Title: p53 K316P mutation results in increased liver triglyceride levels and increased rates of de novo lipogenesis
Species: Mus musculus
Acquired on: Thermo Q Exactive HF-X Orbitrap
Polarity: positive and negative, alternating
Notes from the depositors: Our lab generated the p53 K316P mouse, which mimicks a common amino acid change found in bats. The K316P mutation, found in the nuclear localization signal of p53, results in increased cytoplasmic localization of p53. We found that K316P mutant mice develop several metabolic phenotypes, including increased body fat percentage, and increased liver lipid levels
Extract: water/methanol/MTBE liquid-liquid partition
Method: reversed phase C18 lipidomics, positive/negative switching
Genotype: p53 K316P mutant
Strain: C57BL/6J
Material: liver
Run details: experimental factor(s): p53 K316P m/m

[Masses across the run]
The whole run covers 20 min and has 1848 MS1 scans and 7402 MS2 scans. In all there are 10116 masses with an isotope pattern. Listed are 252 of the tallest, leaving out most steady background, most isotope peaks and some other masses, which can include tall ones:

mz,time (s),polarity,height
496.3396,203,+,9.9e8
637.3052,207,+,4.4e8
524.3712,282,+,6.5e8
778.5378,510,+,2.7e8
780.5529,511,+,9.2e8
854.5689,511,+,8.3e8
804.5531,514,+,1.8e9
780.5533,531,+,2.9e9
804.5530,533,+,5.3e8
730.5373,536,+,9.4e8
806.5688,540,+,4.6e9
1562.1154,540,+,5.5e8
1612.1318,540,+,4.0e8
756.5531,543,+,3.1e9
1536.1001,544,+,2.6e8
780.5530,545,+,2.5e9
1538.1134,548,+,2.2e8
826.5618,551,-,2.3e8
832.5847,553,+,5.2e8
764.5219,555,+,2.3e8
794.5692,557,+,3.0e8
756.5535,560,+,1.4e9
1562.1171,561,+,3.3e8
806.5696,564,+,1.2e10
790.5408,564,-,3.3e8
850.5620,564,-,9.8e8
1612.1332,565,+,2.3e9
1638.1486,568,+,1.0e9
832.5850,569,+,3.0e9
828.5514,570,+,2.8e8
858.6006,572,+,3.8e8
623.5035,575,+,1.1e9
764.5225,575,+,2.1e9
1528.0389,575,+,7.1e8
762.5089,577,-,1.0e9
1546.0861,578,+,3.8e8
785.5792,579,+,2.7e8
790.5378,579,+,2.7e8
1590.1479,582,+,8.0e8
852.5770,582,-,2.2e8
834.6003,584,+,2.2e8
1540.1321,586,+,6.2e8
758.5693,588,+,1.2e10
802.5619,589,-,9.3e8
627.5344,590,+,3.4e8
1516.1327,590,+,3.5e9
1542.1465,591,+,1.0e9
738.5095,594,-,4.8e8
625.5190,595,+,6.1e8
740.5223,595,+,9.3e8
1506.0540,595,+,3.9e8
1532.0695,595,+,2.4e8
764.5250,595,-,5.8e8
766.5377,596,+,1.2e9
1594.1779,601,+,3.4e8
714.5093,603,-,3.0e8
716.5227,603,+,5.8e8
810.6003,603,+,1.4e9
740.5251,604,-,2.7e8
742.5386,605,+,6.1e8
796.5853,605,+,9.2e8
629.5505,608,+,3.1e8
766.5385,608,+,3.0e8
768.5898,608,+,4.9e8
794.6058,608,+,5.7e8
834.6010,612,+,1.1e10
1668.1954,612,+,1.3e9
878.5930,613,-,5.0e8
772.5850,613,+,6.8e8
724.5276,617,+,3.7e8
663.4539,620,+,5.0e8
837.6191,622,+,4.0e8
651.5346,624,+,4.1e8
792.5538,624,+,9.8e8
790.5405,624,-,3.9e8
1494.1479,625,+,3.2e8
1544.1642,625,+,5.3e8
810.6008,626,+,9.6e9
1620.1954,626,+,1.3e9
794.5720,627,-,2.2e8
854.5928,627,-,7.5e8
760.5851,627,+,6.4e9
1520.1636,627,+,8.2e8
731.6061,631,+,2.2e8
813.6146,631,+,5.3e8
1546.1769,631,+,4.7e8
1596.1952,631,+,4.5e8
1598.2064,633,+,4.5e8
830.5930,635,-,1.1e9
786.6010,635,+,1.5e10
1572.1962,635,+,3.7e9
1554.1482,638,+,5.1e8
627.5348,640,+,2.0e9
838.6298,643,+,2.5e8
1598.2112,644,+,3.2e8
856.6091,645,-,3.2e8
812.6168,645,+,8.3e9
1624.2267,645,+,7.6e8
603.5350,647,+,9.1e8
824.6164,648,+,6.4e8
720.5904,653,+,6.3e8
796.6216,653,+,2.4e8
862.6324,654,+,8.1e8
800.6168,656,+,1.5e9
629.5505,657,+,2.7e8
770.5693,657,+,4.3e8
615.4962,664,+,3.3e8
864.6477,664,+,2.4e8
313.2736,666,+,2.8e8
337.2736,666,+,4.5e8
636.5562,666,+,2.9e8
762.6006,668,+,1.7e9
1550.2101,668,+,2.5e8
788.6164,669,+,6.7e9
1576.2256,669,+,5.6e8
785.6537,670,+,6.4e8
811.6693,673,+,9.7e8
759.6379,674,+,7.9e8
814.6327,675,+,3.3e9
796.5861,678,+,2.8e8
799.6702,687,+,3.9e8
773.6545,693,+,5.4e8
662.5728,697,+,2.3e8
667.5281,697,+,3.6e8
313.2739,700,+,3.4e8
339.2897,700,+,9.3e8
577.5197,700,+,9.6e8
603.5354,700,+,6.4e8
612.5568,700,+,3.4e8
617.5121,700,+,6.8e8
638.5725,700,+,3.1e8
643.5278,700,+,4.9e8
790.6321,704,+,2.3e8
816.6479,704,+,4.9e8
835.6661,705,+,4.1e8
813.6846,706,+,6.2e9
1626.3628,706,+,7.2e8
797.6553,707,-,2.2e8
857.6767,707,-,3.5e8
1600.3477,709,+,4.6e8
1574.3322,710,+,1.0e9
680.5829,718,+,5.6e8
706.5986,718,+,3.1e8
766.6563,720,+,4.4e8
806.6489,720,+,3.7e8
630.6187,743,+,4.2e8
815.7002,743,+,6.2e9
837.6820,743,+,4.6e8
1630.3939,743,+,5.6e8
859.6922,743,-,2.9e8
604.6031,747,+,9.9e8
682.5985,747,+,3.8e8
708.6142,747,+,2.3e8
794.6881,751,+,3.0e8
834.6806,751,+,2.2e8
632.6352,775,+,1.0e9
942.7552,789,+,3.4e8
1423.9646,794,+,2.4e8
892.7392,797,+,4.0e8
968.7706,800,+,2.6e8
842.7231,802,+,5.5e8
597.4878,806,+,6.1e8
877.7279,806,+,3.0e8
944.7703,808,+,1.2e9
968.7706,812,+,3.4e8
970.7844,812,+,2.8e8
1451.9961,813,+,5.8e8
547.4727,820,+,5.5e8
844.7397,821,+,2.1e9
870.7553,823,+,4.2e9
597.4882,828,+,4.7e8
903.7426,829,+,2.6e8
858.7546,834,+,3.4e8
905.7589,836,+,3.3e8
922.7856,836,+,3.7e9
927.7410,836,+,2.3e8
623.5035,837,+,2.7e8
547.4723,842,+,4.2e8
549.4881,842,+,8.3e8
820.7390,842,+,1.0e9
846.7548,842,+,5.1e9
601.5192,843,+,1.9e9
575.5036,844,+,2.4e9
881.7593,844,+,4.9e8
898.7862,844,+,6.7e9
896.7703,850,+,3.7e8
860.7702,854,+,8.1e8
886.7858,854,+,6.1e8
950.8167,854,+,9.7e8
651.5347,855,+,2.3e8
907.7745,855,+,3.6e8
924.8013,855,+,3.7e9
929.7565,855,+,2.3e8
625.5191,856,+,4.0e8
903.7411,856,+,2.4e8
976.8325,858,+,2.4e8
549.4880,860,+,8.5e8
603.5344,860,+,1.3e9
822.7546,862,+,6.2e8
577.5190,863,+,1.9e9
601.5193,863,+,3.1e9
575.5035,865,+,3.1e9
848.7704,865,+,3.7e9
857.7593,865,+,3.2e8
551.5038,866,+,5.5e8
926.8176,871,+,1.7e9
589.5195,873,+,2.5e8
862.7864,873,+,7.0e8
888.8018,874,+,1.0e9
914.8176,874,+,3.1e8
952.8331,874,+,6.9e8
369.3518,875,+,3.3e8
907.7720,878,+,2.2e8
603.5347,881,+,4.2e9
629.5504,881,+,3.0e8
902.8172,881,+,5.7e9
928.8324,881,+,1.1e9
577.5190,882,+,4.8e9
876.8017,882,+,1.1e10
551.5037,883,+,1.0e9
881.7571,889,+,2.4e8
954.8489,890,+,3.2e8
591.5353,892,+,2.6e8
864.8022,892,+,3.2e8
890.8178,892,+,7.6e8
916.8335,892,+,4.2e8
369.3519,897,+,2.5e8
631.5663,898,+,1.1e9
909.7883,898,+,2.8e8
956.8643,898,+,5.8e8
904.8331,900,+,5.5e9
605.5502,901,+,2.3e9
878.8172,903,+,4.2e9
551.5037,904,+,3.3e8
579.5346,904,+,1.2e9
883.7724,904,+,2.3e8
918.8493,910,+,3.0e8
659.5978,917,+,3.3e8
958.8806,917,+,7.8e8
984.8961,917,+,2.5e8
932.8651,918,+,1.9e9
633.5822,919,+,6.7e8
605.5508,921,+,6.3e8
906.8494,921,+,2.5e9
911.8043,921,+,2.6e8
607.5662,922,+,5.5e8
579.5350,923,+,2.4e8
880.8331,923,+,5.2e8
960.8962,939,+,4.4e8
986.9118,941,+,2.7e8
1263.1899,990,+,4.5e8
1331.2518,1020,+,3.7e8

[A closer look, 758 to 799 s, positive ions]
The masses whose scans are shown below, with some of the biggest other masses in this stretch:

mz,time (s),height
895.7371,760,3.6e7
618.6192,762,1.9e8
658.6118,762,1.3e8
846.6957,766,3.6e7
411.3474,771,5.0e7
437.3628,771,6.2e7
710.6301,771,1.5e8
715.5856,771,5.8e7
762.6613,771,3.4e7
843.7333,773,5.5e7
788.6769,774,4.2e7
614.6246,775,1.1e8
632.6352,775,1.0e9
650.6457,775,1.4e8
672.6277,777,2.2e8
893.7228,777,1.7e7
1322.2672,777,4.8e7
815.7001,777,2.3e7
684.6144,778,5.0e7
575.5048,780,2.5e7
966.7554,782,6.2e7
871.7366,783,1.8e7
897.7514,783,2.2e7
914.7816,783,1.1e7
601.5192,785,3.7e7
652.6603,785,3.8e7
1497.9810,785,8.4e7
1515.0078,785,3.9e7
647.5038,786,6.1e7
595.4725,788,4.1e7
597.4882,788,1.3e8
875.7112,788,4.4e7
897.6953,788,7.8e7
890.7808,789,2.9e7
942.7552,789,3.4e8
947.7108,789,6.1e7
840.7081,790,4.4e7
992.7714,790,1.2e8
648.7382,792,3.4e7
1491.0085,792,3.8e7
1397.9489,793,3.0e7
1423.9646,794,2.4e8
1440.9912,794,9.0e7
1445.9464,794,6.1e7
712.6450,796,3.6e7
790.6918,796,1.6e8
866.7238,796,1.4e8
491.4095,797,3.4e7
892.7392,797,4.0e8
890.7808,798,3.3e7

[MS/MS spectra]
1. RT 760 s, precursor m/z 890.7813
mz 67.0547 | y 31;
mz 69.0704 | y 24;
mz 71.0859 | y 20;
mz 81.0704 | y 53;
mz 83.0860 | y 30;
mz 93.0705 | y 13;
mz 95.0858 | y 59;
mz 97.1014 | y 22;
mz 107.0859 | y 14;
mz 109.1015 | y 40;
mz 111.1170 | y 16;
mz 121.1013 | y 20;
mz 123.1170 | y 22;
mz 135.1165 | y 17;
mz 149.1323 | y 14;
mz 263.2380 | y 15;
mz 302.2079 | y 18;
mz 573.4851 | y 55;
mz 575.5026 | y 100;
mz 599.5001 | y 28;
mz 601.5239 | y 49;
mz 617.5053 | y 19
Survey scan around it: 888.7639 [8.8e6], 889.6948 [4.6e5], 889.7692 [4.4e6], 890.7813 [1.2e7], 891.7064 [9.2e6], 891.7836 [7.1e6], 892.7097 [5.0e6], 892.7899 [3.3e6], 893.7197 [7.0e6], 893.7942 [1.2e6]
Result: Composition C55H104NO7+; not identified further. (p = 0.94). Class: Glycerolipids.
Fragment ions: 617.5053: C38H67NO5+•; 601.5239: C39H69O4+; 263.2380: C18H31O+; 149.1323: C11H17+; 135.1165: C10H15+; 123.1170: C9H15+; 121.1013: C9H13+; 111.1170: C8H15+; 109.1015: C8H13+; 107.0859: C8H11+; 97.1014: C7H13+; 95.0858: C7H11+; 93.0705: C7H9+; 83.0860: C6H11+; 81.0704: C6H9+; 71.0859: C5H11+; 69.0704: C5H9+; 67.0547: C5H7+

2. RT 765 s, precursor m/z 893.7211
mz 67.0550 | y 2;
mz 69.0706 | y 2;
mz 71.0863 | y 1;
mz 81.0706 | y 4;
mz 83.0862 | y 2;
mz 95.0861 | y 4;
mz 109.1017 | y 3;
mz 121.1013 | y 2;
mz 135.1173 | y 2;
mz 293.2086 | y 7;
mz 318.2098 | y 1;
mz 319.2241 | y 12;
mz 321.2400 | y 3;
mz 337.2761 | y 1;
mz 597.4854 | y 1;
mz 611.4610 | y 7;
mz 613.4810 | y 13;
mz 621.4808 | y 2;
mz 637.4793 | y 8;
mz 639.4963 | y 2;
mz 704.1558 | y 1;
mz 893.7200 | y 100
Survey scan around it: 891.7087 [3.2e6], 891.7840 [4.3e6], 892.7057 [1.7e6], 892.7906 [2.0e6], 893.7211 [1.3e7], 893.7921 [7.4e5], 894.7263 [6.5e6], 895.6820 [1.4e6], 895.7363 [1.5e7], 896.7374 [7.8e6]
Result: Tentative composition C55H98NaO7+.
Fragment ions: 893.7200: C55H98NaO7+ (precursor); 639.4963: C39H68NaO5+; 613.4810: C37H66NaO5+; 597.4854: C37H66NaO4+; 337.2761: C21H37O3+; 321.2400: C18H34NaO3+; 135.1173: C10H15+; 121.1013: C9H13+; 109.1017: C8H13+; 95.0861: C7H11+; 83.0862: C6H11+; 81.0706: C6H9+; 71.0863: C5H11+; 69.0706: C5H9+; 67.0550: C5H7+

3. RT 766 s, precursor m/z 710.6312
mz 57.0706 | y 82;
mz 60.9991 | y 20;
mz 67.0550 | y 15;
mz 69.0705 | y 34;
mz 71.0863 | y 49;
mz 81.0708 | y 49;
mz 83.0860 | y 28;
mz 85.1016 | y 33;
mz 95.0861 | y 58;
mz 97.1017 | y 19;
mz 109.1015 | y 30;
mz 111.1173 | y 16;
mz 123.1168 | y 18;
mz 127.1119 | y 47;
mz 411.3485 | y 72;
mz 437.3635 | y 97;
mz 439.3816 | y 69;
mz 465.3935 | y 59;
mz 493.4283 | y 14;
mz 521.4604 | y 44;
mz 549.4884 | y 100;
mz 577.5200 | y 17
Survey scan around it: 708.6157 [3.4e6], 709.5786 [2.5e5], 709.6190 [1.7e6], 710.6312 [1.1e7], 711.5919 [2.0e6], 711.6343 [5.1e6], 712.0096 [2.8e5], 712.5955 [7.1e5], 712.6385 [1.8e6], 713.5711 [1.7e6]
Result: Lipid: TG 40:1 (C43H80O6, [M+NH4]+).
Fragment ions: 577.5200: C37H69O4+ (loss of C6H15NO2); 549.4884: C35H65O4+ (loss of C8H19NO2); 521.4604: C33H61O4+ (loss of C10H23NO2); 493.4283: C31H57O4+; 439.3816: C27H51O4+; 437.3635: C27H49O4+; 411.3485: C25H47O4+; 127.1119: C8H15O+; 123.1168: C9H15+; 111.1173: C8H15+; 109.1015: C8H13+; 97.1017: C7H13+; 95.0861: C7H11+; 85.1016: C6H13+; 83.0860: C6H11+; 81.0708: C6H9+; 71.0863: C5H11+; 69.0705: C5H9+; 67.0550: C5H7+; 57.0706: C4H9+

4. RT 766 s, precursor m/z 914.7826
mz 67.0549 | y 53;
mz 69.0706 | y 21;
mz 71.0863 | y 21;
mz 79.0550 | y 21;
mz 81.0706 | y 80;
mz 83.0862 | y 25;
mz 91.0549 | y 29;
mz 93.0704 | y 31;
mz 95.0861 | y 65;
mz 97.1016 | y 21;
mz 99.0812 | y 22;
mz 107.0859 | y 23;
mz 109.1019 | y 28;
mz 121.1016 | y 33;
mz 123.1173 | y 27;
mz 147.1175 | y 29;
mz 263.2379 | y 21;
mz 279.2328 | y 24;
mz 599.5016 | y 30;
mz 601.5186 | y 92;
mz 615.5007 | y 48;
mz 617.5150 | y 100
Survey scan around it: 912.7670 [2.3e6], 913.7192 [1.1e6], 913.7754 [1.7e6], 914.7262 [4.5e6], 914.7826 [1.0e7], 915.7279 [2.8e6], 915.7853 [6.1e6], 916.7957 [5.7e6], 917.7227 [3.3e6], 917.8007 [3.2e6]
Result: Tentative composition C57H104NO7+.
Fragment ions: 617.5150: C39H69O5+; 615.5007: C39H67O5+; 279.2328: C18H31O2+; 263.2379: C18H31O+; 147.1175: C11H15+; 123.1173: C9H15+; 121.1016: C9H13+; 109.1019: C8H13+; 107.0859: C8H11+; 99.0812: C6H11O+; 97.1016: C7H13+; 95.0861: C7H11+; 93.0704: C7H9+; 91.0549: C7H7+; 83.0862: C6H11+; 81.0706: C6H9+; 79.0550: C6H7+; 71.0863: C5H11+; 69.0706: C5H9+; 67.0549: C5H7+

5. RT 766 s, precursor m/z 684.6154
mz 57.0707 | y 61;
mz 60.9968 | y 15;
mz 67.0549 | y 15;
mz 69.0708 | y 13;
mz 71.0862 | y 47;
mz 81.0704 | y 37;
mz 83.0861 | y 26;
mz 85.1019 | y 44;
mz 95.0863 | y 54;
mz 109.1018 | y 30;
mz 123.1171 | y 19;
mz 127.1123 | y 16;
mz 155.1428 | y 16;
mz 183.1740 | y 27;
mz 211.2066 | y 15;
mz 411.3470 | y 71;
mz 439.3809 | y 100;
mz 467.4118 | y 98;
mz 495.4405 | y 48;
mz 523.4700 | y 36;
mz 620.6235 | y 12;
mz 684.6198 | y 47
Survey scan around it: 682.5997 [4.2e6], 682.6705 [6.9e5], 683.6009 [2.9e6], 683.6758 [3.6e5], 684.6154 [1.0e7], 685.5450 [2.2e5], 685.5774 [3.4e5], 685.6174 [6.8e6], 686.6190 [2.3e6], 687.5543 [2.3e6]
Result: Lipid: TG 38:0 (C41H78O6, [M+NH4]+).
Fragment ions: 684.6198: C41H82NO6+ (precursor); 467.4118: C29H55O4+; 439.3809: C27H51O4+; 411.3470: C25H47O4+; 211.2066: C14H27O+; 155.1428: C10H19O+; 127.1123: C8H15O+; 123.1171: C9H15+; 109.1018: C8H13+; 95.0863: C7H11+; 85.1019: C6H13+; 83.0861: C6H11+; 81.0704: C6H9+; 71.0862: C5H11+; 69.0708: C5H9+; 67.0549: C5H7+; 57.0707: C4H9+

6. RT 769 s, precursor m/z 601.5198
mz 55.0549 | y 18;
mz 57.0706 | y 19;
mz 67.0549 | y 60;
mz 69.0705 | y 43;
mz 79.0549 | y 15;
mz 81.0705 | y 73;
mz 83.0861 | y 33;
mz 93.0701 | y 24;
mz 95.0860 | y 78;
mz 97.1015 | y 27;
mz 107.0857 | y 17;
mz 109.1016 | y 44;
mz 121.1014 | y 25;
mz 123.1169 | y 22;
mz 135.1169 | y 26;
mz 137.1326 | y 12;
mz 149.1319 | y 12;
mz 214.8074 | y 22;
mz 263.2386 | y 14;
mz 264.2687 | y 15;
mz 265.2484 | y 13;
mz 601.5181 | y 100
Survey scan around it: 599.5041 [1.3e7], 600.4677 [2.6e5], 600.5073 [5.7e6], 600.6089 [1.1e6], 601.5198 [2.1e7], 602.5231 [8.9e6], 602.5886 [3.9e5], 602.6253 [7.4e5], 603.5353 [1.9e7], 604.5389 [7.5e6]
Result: C39H69O4+; most likely C39H70O5 as [M+H-H2O]+. No structure assigned. (p = 0.90).
Fragment ions: 601.5181: C39H69O4+ (precursor); 263.2386: C18H31O+; 137.1326: C10H17+; 135.1169: C10H15+; 123.1169: C9H15+; 121.1014: C9H13+; 109.1016: C8H13+; 107.0857: C8H11+; 97.1015: C7H13+; 95.0860: C7H11+; 93.0701: C7H9+; 83.0861: C6H11+; 81.0705: C6H9+; 79.0549: C6H7+; 69.0705: C5H9+; 67.0549: C5H7+; 57.0706: C4H9+; 55.0549: C4H7+

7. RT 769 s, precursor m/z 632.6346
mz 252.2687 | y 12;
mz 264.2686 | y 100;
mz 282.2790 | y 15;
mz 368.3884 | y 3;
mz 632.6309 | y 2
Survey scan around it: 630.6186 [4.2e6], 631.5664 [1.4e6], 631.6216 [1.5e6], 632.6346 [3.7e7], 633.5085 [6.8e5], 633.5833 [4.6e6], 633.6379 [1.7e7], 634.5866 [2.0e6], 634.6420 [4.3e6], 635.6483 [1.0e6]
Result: ceramide; Cer 18:1;O2/24:0; C42H83NO3; [M+H-H2O]+.
Fragment ions: 632.6309: C42H82NO2+ (precursor); 264.2686: C18H34N+; 252.2687: C17H34N+

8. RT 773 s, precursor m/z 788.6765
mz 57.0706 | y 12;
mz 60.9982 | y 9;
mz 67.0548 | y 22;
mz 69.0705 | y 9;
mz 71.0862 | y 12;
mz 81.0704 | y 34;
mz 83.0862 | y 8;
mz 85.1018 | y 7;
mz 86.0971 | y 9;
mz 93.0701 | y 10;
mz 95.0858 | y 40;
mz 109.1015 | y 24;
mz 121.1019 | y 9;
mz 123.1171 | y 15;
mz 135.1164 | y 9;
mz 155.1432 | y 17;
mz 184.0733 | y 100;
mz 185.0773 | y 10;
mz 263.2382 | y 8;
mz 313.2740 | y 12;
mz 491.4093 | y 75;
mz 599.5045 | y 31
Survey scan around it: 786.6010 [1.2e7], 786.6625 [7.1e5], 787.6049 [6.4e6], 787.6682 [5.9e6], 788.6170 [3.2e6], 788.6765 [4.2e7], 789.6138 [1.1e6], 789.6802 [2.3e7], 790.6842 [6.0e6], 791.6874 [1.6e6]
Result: Level 3: TG 46:4 | C49H86O6 | [M+NH4]+.
Fragment ions: 599.5045: C39H67O4+ (loss of C10H23NO2); 491.4093: C31H55O4+; 313.2740: C19H37O3+; 263.2382: C18H31O+; 155.1432: C10H19O+; 135.1164: C10H15+; 123.1171: C9H15+; 121.1019: C9H13+; 109.1015: C8H13+; 95.0858: C7H11+; 93.0701: C7H9+; 85.1018: C6H13+; 83.0862: C6H11+; 81.0704: C6H9+; 71.0862: C5H11+; 69.0705: C5H9+; 67.0548: C5H7+; 57.0706: C4H9+

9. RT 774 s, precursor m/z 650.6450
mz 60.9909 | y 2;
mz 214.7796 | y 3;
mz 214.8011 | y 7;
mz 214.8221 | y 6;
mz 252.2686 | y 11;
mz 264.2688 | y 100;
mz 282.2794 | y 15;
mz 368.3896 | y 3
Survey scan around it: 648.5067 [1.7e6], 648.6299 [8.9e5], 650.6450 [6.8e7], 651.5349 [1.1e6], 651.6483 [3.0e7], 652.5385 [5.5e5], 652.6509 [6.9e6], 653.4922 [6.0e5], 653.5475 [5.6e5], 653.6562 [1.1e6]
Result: The fragments point to ceramide: Cer 18:1;O2/24:0, C42H83NO3, [M+H]+. Double-bond positions are not determined.
Fragment ions: 282.2794: C18H36NO+; 264.2688: C18H34N+; 252.2686: C17H34N+

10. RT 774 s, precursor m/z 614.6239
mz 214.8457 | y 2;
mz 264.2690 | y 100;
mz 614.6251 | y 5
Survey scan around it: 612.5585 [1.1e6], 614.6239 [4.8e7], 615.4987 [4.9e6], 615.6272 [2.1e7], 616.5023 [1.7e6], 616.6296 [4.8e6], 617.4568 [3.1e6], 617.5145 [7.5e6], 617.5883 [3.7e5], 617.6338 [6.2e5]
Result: Appears at about the same time as scan 7, and the two masses fit one molecule, C42H83NO3, as [M+H-H2O]+ there and [M+H-2H2O]+ here. That would make the ion C42H80NO+.
Fragment ions: 614.6251: C42H80NO+ (precursor); 264.2690: C18H34N+

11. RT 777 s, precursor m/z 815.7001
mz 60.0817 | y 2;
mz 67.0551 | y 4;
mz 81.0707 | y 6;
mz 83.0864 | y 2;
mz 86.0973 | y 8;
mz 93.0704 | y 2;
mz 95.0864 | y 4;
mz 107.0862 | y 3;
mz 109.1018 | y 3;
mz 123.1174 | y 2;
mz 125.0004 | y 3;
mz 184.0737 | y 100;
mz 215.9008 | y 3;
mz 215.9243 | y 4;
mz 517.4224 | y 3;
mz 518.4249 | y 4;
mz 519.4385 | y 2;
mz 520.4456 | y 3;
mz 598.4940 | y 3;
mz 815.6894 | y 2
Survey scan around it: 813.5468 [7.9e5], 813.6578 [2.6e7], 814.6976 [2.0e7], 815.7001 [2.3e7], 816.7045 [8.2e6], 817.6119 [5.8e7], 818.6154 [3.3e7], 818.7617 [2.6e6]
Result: [M+H]+ of SM 42:1;O2, C47H95N2O6P (rule-based lipid annotation).
Fragment ions: 184.0737: C5H15NO4P+; 95.0864: C7H11+; 86.0973: C5H12N+; 81.0707: C6H9+

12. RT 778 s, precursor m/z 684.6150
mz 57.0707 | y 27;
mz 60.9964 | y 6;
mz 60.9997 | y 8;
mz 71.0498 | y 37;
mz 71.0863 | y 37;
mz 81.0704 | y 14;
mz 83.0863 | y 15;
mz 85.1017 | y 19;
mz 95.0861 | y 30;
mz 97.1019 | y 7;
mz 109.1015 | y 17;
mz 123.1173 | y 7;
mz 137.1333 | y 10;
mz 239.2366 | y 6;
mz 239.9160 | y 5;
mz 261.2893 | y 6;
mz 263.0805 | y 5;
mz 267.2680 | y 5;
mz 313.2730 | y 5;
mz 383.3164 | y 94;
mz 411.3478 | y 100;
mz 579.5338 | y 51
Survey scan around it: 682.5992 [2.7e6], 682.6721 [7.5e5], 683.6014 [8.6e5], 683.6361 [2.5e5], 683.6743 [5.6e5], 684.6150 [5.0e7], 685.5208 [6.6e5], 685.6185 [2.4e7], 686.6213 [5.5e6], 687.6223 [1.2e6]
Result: C41H82NO6+; most likely C41H78O6 as [M+NH4]+. No structure assigned. (p = 0.98).
Fragment ions: 411.3478: C25H47O4+; 383.3164: C23H43O4+; 137.1333: C10H17+; 123.1173: C9H15+; 109.1015: C8H13+; 97.1019: C7H13+; 95.0861: C7H11+; 85.1017: C6H13+; 83.0863: C6H11+; 81.0704: C6H9+; 71.0863: C5H11+; 71.0498: C4H7O+; 57.0707: C4H9+

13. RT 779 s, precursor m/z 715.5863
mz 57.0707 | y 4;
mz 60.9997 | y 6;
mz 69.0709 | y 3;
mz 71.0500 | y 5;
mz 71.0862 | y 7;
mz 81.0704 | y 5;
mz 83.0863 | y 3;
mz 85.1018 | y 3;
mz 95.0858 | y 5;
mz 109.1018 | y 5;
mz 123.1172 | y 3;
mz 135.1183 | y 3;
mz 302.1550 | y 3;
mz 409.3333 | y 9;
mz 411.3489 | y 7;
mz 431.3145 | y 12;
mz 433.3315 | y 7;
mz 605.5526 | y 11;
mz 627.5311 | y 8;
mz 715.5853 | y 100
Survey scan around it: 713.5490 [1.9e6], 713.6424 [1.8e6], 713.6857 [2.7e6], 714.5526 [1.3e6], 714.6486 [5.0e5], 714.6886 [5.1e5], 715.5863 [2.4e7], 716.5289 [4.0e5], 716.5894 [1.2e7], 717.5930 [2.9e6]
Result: This mass peaks at the same time as that of scan 3, and the two masses fit one molecule, C43H80O6, as [M+NH4]+ there and [M+Na]+ here. That would make the ion C43H80NaO6+.
Fragment ions: 715.5853: C43H80NaO6+ (precursor); 431.3145: C25H44NaO4+; 411.3489: C25H47O4+; 409.3333: C25H45O4+; 135.1183: C10H15+; 123.1172: C9H15+; 109.1018: C8H13+; 95.0858: C7H11+; 85.1018: C6H13+; 83.0863: C6H11+; 81.0704: C6H9+; 71.0862: C5H11+; 71.0500: C4H7O+; 69.0709: C5H9+; 57.0707: C4H9+

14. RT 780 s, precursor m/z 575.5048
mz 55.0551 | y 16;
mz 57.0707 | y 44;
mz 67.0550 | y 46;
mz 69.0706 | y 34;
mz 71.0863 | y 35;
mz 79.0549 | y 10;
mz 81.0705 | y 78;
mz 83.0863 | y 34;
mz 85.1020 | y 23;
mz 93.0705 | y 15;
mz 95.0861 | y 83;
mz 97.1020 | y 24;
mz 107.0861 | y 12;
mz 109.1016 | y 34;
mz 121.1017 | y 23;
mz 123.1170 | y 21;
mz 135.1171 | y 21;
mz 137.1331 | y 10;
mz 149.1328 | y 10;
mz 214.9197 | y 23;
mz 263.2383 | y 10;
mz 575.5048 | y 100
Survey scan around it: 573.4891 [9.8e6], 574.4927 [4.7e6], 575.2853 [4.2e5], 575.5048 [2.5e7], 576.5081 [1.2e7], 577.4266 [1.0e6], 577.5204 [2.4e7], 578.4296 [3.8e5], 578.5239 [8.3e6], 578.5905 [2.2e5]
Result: Composition C37H67O4+; not identified further. (p = 1.00).
Fragment ions: 575.5048: C37H67O4+ (precursor); 263.2383: C18H31O+; 149.1328: C11H17+; 137.1331: C10H17+; 135.1171: C10H15+; 123.1170: C9H15+; 121.1017: C9H13+; 109.1016: C8H13+; 107.0861: C8H11+; 97.1020: C7H13+; 95.0861: C7H11+; 93.0705: C7H9+; 85.1020: C6H13+; 83.0863: C6H11+; 81.0705: C6H9+; 79.0549: C6H7+; 71.0863: C5H11+; 69.0706: C5H9+; 67.0550: C5H7+; 57.0707: C4H9+; 55.0551: C4H7+

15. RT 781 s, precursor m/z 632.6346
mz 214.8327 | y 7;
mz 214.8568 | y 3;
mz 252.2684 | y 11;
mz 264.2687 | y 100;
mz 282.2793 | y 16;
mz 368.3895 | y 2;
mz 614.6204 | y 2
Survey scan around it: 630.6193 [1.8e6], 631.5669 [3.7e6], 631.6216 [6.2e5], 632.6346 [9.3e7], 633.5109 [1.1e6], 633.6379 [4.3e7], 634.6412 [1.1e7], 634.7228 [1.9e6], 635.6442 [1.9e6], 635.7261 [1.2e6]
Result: The fragments point to ceramide: Cer 18:1;O2/24:0, C42H83NO3, [M+H-H2O]+.
Fragment ions: 282.2793: C18H36NO+; 264.2687: C18H34N+

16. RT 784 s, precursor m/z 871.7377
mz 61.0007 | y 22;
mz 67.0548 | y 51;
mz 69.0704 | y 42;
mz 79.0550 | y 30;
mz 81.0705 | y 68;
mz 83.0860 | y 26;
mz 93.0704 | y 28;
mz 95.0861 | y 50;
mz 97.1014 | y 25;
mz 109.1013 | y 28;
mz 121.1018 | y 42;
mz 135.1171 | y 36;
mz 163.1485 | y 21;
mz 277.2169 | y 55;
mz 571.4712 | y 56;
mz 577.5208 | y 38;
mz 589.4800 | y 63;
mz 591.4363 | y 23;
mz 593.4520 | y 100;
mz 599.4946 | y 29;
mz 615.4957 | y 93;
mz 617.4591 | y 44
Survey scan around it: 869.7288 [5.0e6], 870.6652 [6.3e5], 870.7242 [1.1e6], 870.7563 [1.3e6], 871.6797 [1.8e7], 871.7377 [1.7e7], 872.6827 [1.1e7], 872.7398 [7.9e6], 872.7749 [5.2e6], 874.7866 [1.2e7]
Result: Tentative composition C53H100NaO7+. (p = 0.88) The spectrum may be mixed.
Fragment ions: 615.4957: C37H68NaO5+; 589.4800: C35H66NaO5+; 571.4712: C35H64NaO4+; 277.2169: C18H29O2+; 163.1485: C12H19+; 135.1171: C10H15+; 121.1018: C9H13+; 109.1013: C8H13+; 97.1014: C7H13+; 95.0861: C7H11+; 93.0704: C7H9+; 83.0860: C6H11+; 81.0705: C6H9+; 79.0550: C6H7+; 69.0704: C5H9+; 67.0548: C5H7+

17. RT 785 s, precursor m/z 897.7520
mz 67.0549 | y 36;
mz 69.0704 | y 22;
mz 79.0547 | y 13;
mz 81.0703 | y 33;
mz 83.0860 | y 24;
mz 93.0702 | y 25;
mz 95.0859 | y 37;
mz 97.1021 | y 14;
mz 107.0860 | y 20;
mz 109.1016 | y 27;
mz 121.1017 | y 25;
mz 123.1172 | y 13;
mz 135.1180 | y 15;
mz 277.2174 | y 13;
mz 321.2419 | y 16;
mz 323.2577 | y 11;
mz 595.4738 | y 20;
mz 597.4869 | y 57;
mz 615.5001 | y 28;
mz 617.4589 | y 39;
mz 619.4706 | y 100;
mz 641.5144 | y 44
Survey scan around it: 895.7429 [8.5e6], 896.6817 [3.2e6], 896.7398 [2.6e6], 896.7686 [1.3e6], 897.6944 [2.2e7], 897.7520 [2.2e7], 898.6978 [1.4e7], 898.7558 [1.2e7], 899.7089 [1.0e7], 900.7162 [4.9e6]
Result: Composition C55H102NaO7+; not identified further. (p = 0.92) The spectrum may be mixed.
Fragment ions: 641.5144: C39H70NaO5+; 597.4869: C37H66NaO4+; 595.4738: C37H64NaO4+; 323.2577: C18H36NaO3+; 321.2419: C18H34NaO3+; 277.2174: C18H29O2+; 135.1180: C10H15+; 123.1172: C9H15+; 121.1017: C9H13+; 109.1016: C8H13+; 107.0860: C8H11+; 97.1021: C7H13+; 95.0859: C7H11+; 93.0702: C7H9+; 83.0860: C6H11+; 81.0703: C6H9+; 79.0547: C6H7+; 69.0704: C5H9+; 67.0549: C5H7+

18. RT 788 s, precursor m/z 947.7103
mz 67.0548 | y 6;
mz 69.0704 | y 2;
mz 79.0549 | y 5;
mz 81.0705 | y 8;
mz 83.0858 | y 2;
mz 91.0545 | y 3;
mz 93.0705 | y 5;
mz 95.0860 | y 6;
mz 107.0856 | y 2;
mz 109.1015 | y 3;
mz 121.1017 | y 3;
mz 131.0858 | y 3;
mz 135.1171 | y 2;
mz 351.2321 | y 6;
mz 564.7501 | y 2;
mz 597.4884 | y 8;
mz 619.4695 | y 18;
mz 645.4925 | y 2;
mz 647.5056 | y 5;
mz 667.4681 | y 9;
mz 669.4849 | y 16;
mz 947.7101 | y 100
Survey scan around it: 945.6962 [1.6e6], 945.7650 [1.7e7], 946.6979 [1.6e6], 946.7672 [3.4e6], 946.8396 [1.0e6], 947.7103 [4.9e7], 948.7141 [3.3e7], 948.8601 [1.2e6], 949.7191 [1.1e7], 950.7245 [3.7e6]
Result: Tentative composition C61H96NaO6+.
Fragment ions: 947.7101: C61H96NaO6+ (precursor); 645.4925: C43H65O4+; 619.4695: C39H64NaO4+; 135.1171: C10H15+; 131.0858: C10H11+; 121.1017: C9H13+; 109.1015: C8H13+; 107.0856: C8H11+; 95.0860: C7H11+; 93.0705: C7H9+; 91.0545: C7H7+; 83.0858: C6H11+; 81.0705: C6H9+; 79.0549: C6H7+; 69.0704: C5H9+; 67.0548: C5H7+

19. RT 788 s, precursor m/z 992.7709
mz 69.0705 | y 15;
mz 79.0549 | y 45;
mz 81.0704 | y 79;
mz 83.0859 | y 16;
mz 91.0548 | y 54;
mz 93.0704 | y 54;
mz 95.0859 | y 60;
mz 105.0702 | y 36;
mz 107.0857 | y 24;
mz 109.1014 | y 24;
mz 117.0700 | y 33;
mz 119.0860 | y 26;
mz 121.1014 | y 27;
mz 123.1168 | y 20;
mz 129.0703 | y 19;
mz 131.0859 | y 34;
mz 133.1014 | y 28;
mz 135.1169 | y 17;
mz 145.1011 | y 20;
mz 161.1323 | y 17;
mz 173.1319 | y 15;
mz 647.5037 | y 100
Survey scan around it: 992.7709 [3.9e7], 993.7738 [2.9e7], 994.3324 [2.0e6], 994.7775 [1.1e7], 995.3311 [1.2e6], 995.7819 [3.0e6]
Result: C65H102NO6+; most likely C65H98O6 as [M+NH4]+. No structure assigned. (p = 1.00).
Fragment ions: 647.5037: C43H67O4+; 161.1323: C12H17+; 145.1011: C11H13+; 135.1169: C10H15+; 133.1014: C10H13+; 131.0859: C10H11+; 129.0703: C10H9+; 123.1168: C9H15+; 121.1014: C9H13+; 119.0860: C9H11+; 117.0700: C9H9+; 109.1014: C8H13+; 107.0857: C8H11+; 105.0702: C8H9+; 95.0859: C7H11+; 93.0704: C7H9+; 91.0548: C7H7+; 83.0859: C6H11+; 81.0704: C6H9+; 79.0549: C6H7+; 69.0705: C5H9+

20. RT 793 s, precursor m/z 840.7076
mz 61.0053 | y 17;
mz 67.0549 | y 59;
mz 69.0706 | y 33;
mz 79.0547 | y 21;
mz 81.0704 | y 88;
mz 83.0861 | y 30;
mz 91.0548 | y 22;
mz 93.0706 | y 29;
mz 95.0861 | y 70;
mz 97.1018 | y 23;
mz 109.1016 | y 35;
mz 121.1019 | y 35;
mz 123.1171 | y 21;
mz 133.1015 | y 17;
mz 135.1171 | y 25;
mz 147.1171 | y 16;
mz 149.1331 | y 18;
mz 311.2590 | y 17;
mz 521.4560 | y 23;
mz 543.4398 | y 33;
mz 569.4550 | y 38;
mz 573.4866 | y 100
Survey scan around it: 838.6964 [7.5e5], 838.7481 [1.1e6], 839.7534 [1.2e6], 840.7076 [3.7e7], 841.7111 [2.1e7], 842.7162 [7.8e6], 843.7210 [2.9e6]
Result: triacylglycerol; TG 50:6; C53H90O6; [M+NH4]+.
Fragment ions: 311.2590: C19H35O3+; 149.1331: C11H17+; 147.1171: C11H15+; 135.1171: C10H15+; 133.1015: C10H13+; 123.1171: C9H15+; 121.1019: C9H13+; 109.1016: C8H13+; 97.1018: C7H13+; 95.0861: C7H11+; 93.0706: C7H9+; 91.0548: C7H7+; 83.0861: C6H11+; 81.0704: C6H9+; 79.0547: C6H7+; 69.0706: C5H9+; 67.0549: C5H7+

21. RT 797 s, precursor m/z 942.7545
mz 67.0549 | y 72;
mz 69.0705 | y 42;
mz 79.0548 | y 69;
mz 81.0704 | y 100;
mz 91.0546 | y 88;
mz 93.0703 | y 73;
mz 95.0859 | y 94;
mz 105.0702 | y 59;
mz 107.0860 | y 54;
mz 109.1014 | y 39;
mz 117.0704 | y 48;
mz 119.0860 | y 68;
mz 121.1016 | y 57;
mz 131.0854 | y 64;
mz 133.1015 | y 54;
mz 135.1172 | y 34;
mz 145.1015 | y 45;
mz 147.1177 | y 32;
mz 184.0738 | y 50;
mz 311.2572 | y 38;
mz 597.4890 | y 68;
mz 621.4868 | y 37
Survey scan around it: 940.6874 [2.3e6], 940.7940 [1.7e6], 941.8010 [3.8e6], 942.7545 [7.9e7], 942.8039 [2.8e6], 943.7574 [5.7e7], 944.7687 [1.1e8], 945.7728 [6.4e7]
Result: C61H100NO6+ fits the precursor's mass; [M+NH4]+ of C61H96O6. Structure not assigned.
Fragment ions: 597.4890: C39H65O4+; 147.1177: C11H15+; 145.1015: C11H13+; 135.1172: C10H15+; 133.1015: C10H13+; 131.0854: C10H11+; 121.1016: C9H13+; 119.0860: C9H11+; 117.0704: C9H9+; 109.1014: C8H13+; 107.0860: C8H11+; 105.0702: C8H9+; 95.0859: C7H11+; 93.0703: C7H9+; 91.0546: C7H7+; 81.0704: C6H9+; 79.0548: C6H7+; 69.0705: C5H9+; 67.0549: C5H7+

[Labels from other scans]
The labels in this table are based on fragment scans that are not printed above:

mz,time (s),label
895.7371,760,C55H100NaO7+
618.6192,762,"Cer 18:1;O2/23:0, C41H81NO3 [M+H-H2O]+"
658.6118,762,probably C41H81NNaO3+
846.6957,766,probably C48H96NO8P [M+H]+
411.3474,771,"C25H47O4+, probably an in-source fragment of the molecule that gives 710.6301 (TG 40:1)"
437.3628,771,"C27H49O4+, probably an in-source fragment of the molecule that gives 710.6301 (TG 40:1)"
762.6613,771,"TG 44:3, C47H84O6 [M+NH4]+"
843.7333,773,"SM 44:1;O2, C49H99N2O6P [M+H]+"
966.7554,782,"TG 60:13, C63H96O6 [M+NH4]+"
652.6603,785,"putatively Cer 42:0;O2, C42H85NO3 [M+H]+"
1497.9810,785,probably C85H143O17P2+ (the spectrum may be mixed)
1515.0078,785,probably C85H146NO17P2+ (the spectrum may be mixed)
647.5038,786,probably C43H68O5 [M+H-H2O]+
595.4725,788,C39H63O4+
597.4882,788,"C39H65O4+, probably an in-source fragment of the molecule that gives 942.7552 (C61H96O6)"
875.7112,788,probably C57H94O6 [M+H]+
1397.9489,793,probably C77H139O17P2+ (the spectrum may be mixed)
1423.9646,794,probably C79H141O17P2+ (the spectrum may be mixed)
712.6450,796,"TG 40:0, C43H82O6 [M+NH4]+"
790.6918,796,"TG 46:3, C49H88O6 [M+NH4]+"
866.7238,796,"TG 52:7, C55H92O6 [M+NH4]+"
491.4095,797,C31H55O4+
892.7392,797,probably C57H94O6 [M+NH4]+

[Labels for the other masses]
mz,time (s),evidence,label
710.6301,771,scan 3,"TG 40:1, C43H80O6 [M+NH4]+"
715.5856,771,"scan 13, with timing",probably [M+Na]+ of the molecule that gives 710.6301 (TG 40:1)
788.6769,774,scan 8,"TG 46:4, C49H86O6 [M+NH4]+"
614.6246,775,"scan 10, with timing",probably [M+H-2H2O]+ of the molecule that gives 632.6352 (Cer 18:1;O2/24:0)
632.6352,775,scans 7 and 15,"Cer 18:1;O2/24:0, C42H83NO3 [M+H-H2O]+"
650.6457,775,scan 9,"Cer 18:1;O2/24:0, C42H83NO3 [M+H]+"
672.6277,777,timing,probably [M+Na]+ of the molecule that gives 650.6457 (Cer 18:1;O2/24:0)
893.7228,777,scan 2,tentatively C55H98NaO7+
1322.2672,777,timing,probably [2M+Na]+ of the molecule that gives 650.6457 (Cer 18:1;O2/24:0)
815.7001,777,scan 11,"SM 42:1;O2, C47H95N2O6P [M+H]+"
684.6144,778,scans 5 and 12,"TG 38:0, C41H78O6 [M+NH4]+"
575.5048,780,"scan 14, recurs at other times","C37H67O4+ (perhaps background, or a peak's tail)"
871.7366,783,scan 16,tentatively C53H100NaO7+ (the spectrum may be mixed)
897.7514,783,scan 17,C55H102NaO7+ (the spectrum may be mixed)
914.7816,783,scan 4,tentatively C57H104NO7+
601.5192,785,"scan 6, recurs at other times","probably C39H70O5 [M+H-H2O]+ (perhaps background, or a peak's tail)"
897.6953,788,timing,probably [M+Na]+ of the molecule that gives 875.7112 (C57H94O6)
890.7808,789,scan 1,C55H104NO7+
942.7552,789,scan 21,probably C61H96O6 [M+NH4]+
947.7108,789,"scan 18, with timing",probably [M+Na]+ of the molecule that gives 942.7552 (C61H96O6)
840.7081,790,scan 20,"TG 50:6, C53H90O6 [M+NH4]+"
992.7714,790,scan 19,probably C65H98O6 [M+NH4]+
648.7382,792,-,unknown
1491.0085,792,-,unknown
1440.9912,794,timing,probably [M+NH4]+ of the molecule that gives 1423.9646 (C79H140O17P2)
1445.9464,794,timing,probably [M+Na]+ of the molecule that gives 1423.9646 (C79H140O17P2)
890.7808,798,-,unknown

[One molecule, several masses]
- At 771 s, 4 masses probably come from one molecule, TG 40:1 (C43H80O6): 710.6301 [M+NH4]+, 715.5856 [M+Na]+, 411.3474 fragment and 437.3628 fragment.
- At 775 s, 3 masses probably come from one molecule, Cer 18:1;O2/24:0 (C42H83NO3): 650.6457 [M+H]+, 672.6277 [M+Na]+ and 1322.2672 [2M+Na]+.
- At 775 s, 2 masses probably come from one molecule, Cer 18:1;O2/24:0 (C42H83NO3): 632.6352 [M+H-H2O]+ and 614.6246 [M+H-2H2O]+.
- At 788 s, 2 masses probably come from one molecule, C57H94O6: 875.7112 [M+H]+ and 897.6953 [M+Na]+.
- At 789 s, 3 masses probably come from one molecule, C61H96O6: 942.7552 [M+NH4]+, 947.7108 [M+Na]+ and 597.4882 fragment.
- At 794 s, 3 masses probably come from one molecule, C79H140O17P2: 1423.9646 [M+H]+, 1445.9464 [M+Na]+ and 1440.9912 [M+NH4]+.